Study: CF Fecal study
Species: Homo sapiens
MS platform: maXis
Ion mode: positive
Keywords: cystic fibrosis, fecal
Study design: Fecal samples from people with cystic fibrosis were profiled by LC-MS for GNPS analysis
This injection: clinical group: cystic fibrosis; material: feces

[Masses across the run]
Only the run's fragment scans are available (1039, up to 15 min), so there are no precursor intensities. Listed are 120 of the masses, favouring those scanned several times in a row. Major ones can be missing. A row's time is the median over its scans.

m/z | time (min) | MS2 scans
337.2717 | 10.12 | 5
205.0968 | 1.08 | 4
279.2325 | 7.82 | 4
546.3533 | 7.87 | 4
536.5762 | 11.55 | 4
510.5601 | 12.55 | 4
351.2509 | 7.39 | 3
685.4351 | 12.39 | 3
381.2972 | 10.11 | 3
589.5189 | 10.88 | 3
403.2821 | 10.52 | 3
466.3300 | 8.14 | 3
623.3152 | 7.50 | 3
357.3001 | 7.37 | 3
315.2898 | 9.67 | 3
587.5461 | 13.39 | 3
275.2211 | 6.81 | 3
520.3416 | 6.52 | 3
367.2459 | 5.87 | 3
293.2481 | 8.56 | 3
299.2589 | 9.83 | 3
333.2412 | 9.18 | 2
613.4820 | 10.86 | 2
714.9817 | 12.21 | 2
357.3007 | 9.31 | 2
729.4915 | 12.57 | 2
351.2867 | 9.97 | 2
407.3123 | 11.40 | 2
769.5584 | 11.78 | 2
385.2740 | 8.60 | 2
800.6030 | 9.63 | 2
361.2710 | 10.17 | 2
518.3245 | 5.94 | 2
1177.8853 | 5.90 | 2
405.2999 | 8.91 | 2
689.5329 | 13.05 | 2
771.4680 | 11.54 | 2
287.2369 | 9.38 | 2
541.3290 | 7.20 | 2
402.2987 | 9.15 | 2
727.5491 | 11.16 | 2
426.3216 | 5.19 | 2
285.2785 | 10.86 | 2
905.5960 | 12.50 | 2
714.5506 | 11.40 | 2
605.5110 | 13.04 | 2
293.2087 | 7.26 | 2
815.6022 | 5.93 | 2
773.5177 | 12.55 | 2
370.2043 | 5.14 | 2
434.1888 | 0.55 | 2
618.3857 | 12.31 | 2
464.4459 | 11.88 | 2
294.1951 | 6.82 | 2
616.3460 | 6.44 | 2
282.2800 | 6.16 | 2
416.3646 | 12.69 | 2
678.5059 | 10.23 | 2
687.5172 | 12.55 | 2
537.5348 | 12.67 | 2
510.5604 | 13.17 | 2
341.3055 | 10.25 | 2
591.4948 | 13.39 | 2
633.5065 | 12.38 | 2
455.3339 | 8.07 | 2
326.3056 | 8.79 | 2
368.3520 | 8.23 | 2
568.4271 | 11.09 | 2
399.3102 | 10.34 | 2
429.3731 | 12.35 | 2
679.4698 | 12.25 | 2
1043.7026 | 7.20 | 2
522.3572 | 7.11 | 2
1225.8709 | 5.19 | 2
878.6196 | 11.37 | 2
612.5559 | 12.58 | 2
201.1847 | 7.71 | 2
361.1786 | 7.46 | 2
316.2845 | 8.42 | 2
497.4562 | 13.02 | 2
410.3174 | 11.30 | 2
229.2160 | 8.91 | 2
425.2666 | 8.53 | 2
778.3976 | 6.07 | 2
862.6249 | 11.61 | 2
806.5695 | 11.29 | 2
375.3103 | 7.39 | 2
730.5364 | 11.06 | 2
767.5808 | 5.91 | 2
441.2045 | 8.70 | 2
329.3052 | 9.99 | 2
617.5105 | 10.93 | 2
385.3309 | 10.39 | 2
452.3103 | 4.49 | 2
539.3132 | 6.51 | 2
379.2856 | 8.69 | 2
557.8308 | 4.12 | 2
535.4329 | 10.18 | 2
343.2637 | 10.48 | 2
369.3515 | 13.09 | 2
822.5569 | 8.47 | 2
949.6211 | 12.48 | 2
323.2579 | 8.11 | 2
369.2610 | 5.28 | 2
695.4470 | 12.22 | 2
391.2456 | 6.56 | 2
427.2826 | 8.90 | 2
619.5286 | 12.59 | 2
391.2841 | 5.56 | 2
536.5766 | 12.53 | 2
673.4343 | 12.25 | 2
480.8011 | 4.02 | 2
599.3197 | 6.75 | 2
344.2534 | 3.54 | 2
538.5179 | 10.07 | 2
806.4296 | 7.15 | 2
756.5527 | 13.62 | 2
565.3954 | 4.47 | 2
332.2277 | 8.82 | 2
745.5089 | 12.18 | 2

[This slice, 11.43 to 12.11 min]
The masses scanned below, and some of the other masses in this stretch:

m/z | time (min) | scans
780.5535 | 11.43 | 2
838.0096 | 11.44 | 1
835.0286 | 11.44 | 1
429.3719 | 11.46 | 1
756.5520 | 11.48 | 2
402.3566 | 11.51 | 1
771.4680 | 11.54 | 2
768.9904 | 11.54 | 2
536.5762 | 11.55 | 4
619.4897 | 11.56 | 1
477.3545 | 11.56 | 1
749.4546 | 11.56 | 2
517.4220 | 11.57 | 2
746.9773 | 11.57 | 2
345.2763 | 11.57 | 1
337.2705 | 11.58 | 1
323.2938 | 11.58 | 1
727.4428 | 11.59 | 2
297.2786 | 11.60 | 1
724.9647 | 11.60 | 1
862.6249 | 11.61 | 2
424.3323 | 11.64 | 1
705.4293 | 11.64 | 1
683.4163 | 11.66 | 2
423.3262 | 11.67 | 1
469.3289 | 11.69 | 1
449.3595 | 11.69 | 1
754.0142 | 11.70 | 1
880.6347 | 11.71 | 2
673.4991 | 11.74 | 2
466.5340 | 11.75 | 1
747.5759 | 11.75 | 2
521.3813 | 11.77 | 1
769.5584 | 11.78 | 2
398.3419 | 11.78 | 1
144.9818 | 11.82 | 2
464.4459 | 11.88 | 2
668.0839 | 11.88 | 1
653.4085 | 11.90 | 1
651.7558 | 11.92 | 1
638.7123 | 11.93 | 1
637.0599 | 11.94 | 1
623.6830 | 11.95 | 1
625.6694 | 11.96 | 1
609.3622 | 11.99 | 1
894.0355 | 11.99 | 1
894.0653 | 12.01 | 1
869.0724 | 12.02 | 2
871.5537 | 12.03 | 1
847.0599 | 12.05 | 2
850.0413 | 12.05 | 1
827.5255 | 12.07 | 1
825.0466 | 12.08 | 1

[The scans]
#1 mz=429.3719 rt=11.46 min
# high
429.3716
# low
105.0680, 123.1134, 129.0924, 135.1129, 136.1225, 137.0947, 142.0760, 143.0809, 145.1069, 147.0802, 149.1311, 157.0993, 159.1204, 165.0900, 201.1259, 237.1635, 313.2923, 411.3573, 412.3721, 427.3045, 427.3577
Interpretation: Best ion formula, uncertain: C29H49O2+.

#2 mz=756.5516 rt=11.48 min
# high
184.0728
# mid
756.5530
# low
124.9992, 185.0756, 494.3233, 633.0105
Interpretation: Level 3: PC 34:3 | C42H78NO8P | [M+H]+.
Assigned peaks:
m/z 124.9992 C2H6O4P+
m/z 184.0728 C5H15NO4P+
m/z 756.5530 C42H79NO8P+ (precursor)

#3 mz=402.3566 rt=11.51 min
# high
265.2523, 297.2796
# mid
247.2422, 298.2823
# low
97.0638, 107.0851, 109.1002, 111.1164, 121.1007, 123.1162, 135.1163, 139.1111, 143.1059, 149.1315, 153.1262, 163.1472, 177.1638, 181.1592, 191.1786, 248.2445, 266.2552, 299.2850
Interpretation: Tentative formulas, best first: C23H48NO4+, score 0.28. Fragments with one fitting formula: 149.1315 C11H17+, 135.1163 C10H15+.

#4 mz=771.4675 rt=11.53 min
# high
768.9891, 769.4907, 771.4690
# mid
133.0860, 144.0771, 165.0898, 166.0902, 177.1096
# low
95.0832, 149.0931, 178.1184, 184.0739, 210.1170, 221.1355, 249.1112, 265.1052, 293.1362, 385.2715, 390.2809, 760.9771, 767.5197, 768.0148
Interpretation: Fragments with one fitting formula: 133.0860 C6H13O3+. Commonly read as 133.0860 (polyethylene glycol unit), though other structures fit.

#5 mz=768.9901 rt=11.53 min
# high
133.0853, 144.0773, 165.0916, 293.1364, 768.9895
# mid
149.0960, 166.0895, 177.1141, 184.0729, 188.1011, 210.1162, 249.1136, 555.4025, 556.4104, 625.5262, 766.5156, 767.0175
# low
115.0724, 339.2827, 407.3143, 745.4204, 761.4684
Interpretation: Fragments with one fitting formula: 165.0916 C10H13O2+.

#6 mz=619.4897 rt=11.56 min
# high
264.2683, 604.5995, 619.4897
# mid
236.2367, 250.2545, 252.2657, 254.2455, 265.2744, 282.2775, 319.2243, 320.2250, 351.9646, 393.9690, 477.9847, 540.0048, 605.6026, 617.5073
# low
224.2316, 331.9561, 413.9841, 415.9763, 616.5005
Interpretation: Likely the lipid HexCer 27:1;O2 (C33H63NO8, [M+NH4]+).

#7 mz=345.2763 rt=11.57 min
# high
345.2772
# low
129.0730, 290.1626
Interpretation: Best ion formula, uncertain: C21H38NaO2+. Another ion of the same compound would help confirm this.

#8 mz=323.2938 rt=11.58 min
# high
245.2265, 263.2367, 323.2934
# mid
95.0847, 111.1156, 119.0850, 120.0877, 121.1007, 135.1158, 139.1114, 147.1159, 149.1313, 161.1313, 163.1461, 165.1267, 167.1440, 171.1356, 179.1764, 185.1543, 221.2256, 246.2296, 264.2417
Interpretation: Likely the lipid FA 18:2 ester of propanol (C21H38O2, [M+H]+). Confidence 0.76.
Assigned peaks:
m/z 95.0847 C7H11+
m/z 119.0850 C9H11+
m/z 121.1007 C9H13+
m/z 135.1158 C10H15+
m/z 139.1114 C9H15O+
m/z 147.1159 C11H15+
m/z 149.1313 C11H17+
m/z 161.1313 C12H17+
m/z 165.1267 C11H17O+
m/z 185.1543 C11H21O2+
m/z 221.2256 C16H29+
m/z 245.2265 C18H29+
m/z 263.2367 C18H31O+ (loss of C3H8O)
m/z 323.2934 C21H39O2+ (precursor)

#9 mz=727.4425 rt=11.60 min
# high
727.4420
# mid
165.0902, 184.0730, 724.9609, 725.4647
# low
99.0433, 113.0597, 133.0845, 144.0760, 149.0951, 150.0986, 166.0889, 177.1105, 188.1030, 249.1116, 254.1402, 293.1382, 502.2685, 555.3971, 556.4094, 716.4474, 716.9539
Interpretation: Fragments with one fitting formula: 144.0760 C5H10N3O2+, 113.0597 C6H9O2+.

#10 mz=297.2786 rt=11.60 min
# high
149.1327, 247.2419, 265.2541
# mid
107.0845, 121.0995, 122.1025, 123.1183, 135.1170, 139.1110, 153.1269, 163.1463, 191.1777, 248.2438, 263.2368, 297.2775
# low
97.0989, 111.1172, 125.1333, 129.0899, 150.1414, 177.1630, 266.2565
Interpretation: The ion is C19H37O2+. A better scan would help confirm this. Confidence 0.98.
Assigned peaks:
m/z 107.0845 C8H11+
m/z 111.1172 C8H15+
m/z 129.0899 C7H13O2+
m/z 135.1170 C10H15+
m/z 139.1110 C9H15O+
m/z 149.1327 C11H17+
m/z 153.1269 C10H17O+
m/z 247.2419 C18H31+
m/z 263.2368 C18H31O+
m/z 297.2775 C19H37O2+ (precursor)

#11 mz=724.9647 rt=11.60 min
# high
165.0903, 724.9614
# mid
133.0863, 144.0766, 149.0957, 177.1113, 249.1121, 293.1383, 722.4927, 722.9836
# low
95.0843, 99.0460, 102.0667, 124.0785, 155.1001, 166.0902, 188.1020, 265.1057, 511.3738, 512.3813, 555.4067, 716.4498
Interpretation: Fragments with one fitting formula: 133.0863 C6H13O3+. Commonly read as 133.0863 (polyethylene glycol unit), though other structures fit.

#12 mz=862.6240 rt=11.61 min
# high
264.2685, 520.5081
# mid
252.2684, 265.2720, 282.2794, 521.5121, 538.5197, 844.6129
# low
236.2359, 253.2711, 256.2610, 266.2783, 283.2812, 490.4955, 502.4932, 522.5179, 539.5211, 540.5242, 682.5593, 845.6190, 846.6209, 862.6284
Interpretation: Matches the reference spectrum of Hex2Cer 18:1;O2/16:0: C46H87NO13, ion [M+H]+. Double-bond positions are not determined. (dihexosylceramide).
Assigned peaks:
m/z 252.2684 C17H34N+
m/z 264.2685 C18H34N+
m/z 282.2794 C18H36NO+
m/z 490.4955 C33H64NO+
m/z 520.5081 C34H66NO2+
m/z 538.5197 C34H68NO3+
m/z 682.5593 C40H76NO7+
m/z 844.6129 C46H86NO12+ (loss of H2O)
m/z 862.6284 C46H88NO13+ (precursor)

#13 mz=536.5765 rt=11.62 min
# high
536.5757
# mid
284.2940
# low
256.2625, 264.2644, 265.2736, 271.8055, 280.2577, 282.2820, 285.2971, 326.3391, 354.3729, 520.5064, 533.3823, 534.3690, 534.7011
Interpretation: Tentatively N-octadecyloctadecanamide, CCCCCCCCCCCCCCCCCCNC(=O)CCCCCCCCCCCCCCCCC or a related isomer (C36H73NO, [M+H]+). A better scan would help confirm this. Confidence 0.52.
Assigned peaks:
m/z 256.2625 C16H34NO+
m/z 284.2940 C18H38NO+
m/z 354.3729 C23H48NO+
m/z 536.5757 C36H74NO+ (precursor)

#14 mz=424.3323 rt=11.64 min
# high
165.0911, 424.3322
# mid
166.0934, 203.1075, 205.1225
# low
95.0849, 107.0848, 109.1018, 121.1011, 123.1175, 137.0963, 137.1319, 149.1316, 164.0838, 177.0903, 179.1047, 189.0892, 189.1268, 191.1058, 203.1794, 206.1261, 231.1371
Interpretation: Level 4: C29H44O2+.
Assigned peaks:
m/z 107.0848 C8H11+
m/z 109.1018 C8H13+
m/z 121.1011 C9H13+
m/z 123.1175 C9H15+
m/z 137.0963 C9H13O+
m/z 137.1319 C10H17+
m/z 149.1316 C11H17+
m/z 165.0911 C10H13O2+
m/z 177.0903 C11H13O2+
m/z 189.1268 C13H17O+
m/z 191.1058 C12H15O2+
m/z 203.1075 C13H15O2+
m/z 205.1225 C13H17O2+
m/z 231.1371 C15H19O2+
m/z 424.3322 C29H44O2+ (precursor)

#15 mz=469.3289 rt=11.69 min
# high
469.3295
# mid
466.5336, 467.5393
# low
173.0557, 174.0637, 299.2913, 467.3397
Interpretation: The ion is C28H46NaO4+. Another ion of the same compound would help confirm this.

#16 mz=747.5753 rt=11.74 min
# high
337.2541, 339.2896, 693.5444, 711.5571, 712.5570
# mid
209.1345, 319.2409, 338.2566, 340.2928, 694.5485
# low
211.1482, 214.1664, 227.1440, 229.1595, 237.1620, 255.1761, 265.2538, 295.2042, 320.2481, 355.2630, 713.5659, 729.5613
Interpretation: C45H79O8+; most likely C45H78O8 as [M+H]+. No structure assigned. Confidence 0.79.
Ranked candidates for C45H78O8 [M+H]+:
CCCCCCCCC=CCCCCCCCC(=O)OC(CO)COC(=O)CCC(C)C1CCC2C3C(O)CC4CC(O)CCC4(C)C3CC(O)C12C (in silico): 12%
CCCCCCCCC=CCCCCCCCC(=O)OCC(CO)OC(=O)CCC(C)C1CCC2C3C(O)CC4CC(O)CCC4(C)C3CC(O)C12C (in silico): 8%
something else: 80%
Assigned peaks:
m/z 211.1482 C16H19+
m/z 227.1440 C16H19O+
m/z 229.1595 C16H21O+
m/z 237.1620 C18H21+
m/z 265.2538 C18H33O+
m/z 295.2042 C21H27O+
m/z 319.2409 C24H31+
m/z 337.2541 C24H33O+
m/z 339.2896 C21H39O3+
m/z 355.2630 C24H35O2+
m/z 693.5444 C45H73O5+ (loss of 3 H2O)
m/z 694.5485 C45H74O5+•
m/z 711.5571 C45H75O6+ (loss of 2 H2O)
m/z 729.5613 C45H77O7+ (loss of H2O)

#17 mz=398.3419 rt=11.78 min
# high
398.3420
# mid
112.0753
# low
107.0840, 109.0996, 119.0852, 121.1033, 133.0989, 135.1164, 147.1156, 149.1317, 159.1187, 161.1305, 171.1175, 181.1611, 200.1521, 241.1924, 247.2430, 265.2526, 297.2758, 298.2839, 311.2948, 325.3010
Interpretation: Best ion formula, uncertain: C27H44NO+.

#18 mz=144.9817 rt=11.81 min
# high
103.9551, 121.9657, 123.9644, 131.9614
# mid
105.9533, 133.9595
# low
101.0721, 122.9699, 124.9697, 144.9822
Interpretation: Reads as inorganic or metal-containing ion. Confidence 0.80.

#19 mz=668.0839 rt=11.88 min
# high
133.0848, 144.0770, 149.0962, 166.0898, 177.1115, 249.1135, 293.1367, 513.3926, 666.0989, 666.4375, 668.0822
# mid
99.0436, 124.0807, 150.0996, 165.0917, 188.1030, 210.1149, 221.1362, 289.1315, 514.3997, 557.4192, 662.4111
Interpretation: Fragments with one fitting formula: 165.0917 C10H13O2+, 149.0962 C10H13O+.

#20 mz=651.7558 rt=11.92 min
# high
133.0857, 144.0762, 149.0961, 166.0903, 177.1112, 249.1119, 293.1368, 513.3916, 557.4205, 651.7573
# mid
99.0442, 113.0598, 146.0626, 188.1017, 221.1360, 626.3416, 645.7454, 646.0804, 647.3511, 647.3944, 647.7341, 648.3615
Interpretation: Fragments with one fitting formula: 149.0961 C10H13O+, 144.0762 C5H10N3O2+, 113.0598 C6H9O2+, 99.0442 C5H7O2+.

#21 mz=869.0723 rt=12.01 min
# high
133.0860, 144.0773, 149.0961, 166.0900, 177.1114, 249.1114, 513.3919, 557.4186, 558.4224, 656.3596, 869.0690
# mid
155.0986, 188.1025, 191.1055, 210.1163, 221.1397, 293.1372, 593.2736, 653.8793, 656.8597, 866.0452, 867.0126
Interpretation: Fragments with one fitting formula: 149.0961 C10H13O+, 133.0860 C6H13O3+. Commonly read as 133.0860 (polyethylene glycol unit), though other structures fit.

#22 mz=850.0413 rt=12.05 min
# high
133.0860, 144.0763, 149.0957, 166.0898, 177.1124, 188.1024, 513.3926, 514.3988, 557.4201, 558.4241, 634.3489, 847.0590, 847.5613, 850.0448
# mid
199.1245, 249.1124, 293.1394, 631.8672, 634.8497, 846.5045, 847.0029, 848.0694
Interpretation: Fragments with one fitting formula: 144.0763 C5H10N3O2+, 133.0860 C6H13O3+. Commonly read as 133.0860 (polyethylene glycol unit), though other structures fit.

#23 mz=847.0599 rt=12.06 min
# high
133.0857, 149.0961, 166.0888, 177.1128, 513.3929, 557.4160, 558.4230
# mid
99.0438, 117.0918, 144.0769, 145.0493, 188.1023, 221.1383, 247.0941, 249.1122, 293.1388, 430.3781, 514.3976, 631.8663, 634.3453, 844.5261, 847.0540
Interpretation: Fragments with one fitting formula: 149.0961 C10H13O+, 117.0918 C6H13O2+.

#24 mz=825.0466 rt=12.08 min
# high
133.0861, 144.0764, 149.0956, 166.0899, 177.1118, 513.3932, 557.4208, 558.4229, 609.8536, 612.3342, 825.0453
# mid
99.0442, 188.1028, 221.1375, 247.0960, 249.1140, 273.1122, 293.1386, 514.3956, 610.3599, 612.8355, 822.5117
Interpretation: Fragments with one fitting formula: 133.0861 C6H13O3+, 99.0442 C5H7O2+. Commonly read as 133.0861 (polyethylene glycol unit), though other structures fit.

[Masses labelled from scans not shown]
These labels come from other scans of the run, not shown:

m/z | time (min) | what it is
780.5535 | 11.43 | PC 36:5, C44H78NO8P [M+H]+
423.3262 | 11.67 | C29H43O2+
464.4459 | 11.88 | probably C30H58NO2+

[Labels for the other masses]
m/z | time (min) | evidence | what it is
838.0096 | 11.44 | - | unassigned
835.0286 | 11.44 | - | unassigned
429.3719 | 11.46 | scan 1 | tentatively C29H49O2+
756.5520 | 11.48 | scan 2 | PC 34:3, C42H78NO8P [M+H]+
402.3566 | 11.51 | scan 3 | unassigned
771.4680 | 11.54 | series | probably an ethoxylated polymer, in a series 44.026 Da apart in neutral mass
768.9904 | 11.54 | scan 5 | unassigned
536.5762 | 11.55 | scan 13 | tentatively N-octadecyloctadecanamide or an isomer, C36H73NO [M+H]+, usually a lab contaminant
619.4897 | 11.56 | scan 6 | likely HexCer 27:1;O2, C33H63NO8 [M+NH4]+
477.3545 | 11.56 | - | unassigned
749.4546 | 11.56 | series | probably an ethoxylated polymer, in a series 44.026 Da apart in neutral mass
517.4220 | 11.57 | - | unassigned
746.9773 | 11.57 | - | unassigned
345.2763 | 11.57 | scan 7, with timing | probably [M+Na]+ of the molecule that gives 323.2938 (likely FA 18:2 ester of propanol)
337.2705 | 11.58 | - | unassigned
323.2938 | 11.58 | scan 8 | likely FA 18:2 ester of propanol, C21H38O2 [M+H]+
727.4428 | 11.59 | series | probably an ethoxylated polymer, in a series 44.026 Da apart in neutral mass
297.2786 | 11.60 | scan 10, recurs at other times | probably C19H37O2+ (perhaps background, or a peak's tail)
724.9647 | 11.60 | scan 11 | unassigned
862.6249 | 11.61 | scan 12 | putatively Hex2Cer 18:1;O2/16:0, C46H87NO13 [M+H]+
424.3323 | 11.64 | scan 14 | C29H44O2+
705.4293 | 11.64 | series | probably an ethoxylated polymer, in a series 44.026 Da apart in neutral mass
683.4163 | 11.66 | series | probably an ethoxylated polymer, in a series 44.026 Da apart in neutral mass
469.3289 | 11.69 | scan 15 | probably C28H46NaO4+
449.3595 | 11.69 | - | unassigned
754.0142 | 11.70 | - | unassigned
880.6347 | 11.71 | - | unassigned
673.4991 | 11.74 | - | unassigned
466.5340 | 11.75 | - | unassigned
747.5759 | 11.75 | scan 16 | probably C45H78O8 [M+H]+
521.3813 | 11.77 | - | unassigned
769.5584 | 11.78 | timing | probably [M+Na]+ of the molecule that gives 747.5759 (C45H78O8)
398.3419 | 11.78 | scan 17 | tentatively C27H44NO+
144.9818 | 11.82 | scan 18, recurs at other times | probably an inorganic or metal-containing ion (perhaps background, or a peak's tail)
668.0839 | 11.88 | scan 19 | unassigned
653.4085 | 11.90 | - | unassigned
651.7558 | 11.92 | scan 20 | unassigned
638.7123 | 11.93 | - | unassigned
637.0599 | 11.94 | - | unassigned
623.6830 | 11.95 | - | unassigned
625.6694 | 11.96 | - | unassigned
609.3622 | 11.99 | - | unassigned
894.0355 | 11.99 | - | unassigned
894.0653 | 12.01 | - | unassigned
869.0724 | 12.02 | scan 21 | unassigned
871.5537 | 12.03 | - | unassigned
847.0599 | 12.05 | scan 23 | unassigned
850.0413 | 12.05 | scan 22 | unassigned
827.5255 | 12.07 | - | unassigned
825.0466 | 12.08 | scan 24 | unassigned

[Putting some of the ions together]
- At 11.58 min, 2 masses probably come from one molecule, likely FA 18:2 ester of propanol (C21H38O2): 323.2938 [M+H]+ and 345.2763 [M+Na]+.
- At 11.75 min, 2 masses probably come from one molecule, C45H78O8: 747.5759 [M+H]+ and 769.5584 [M+Na]+.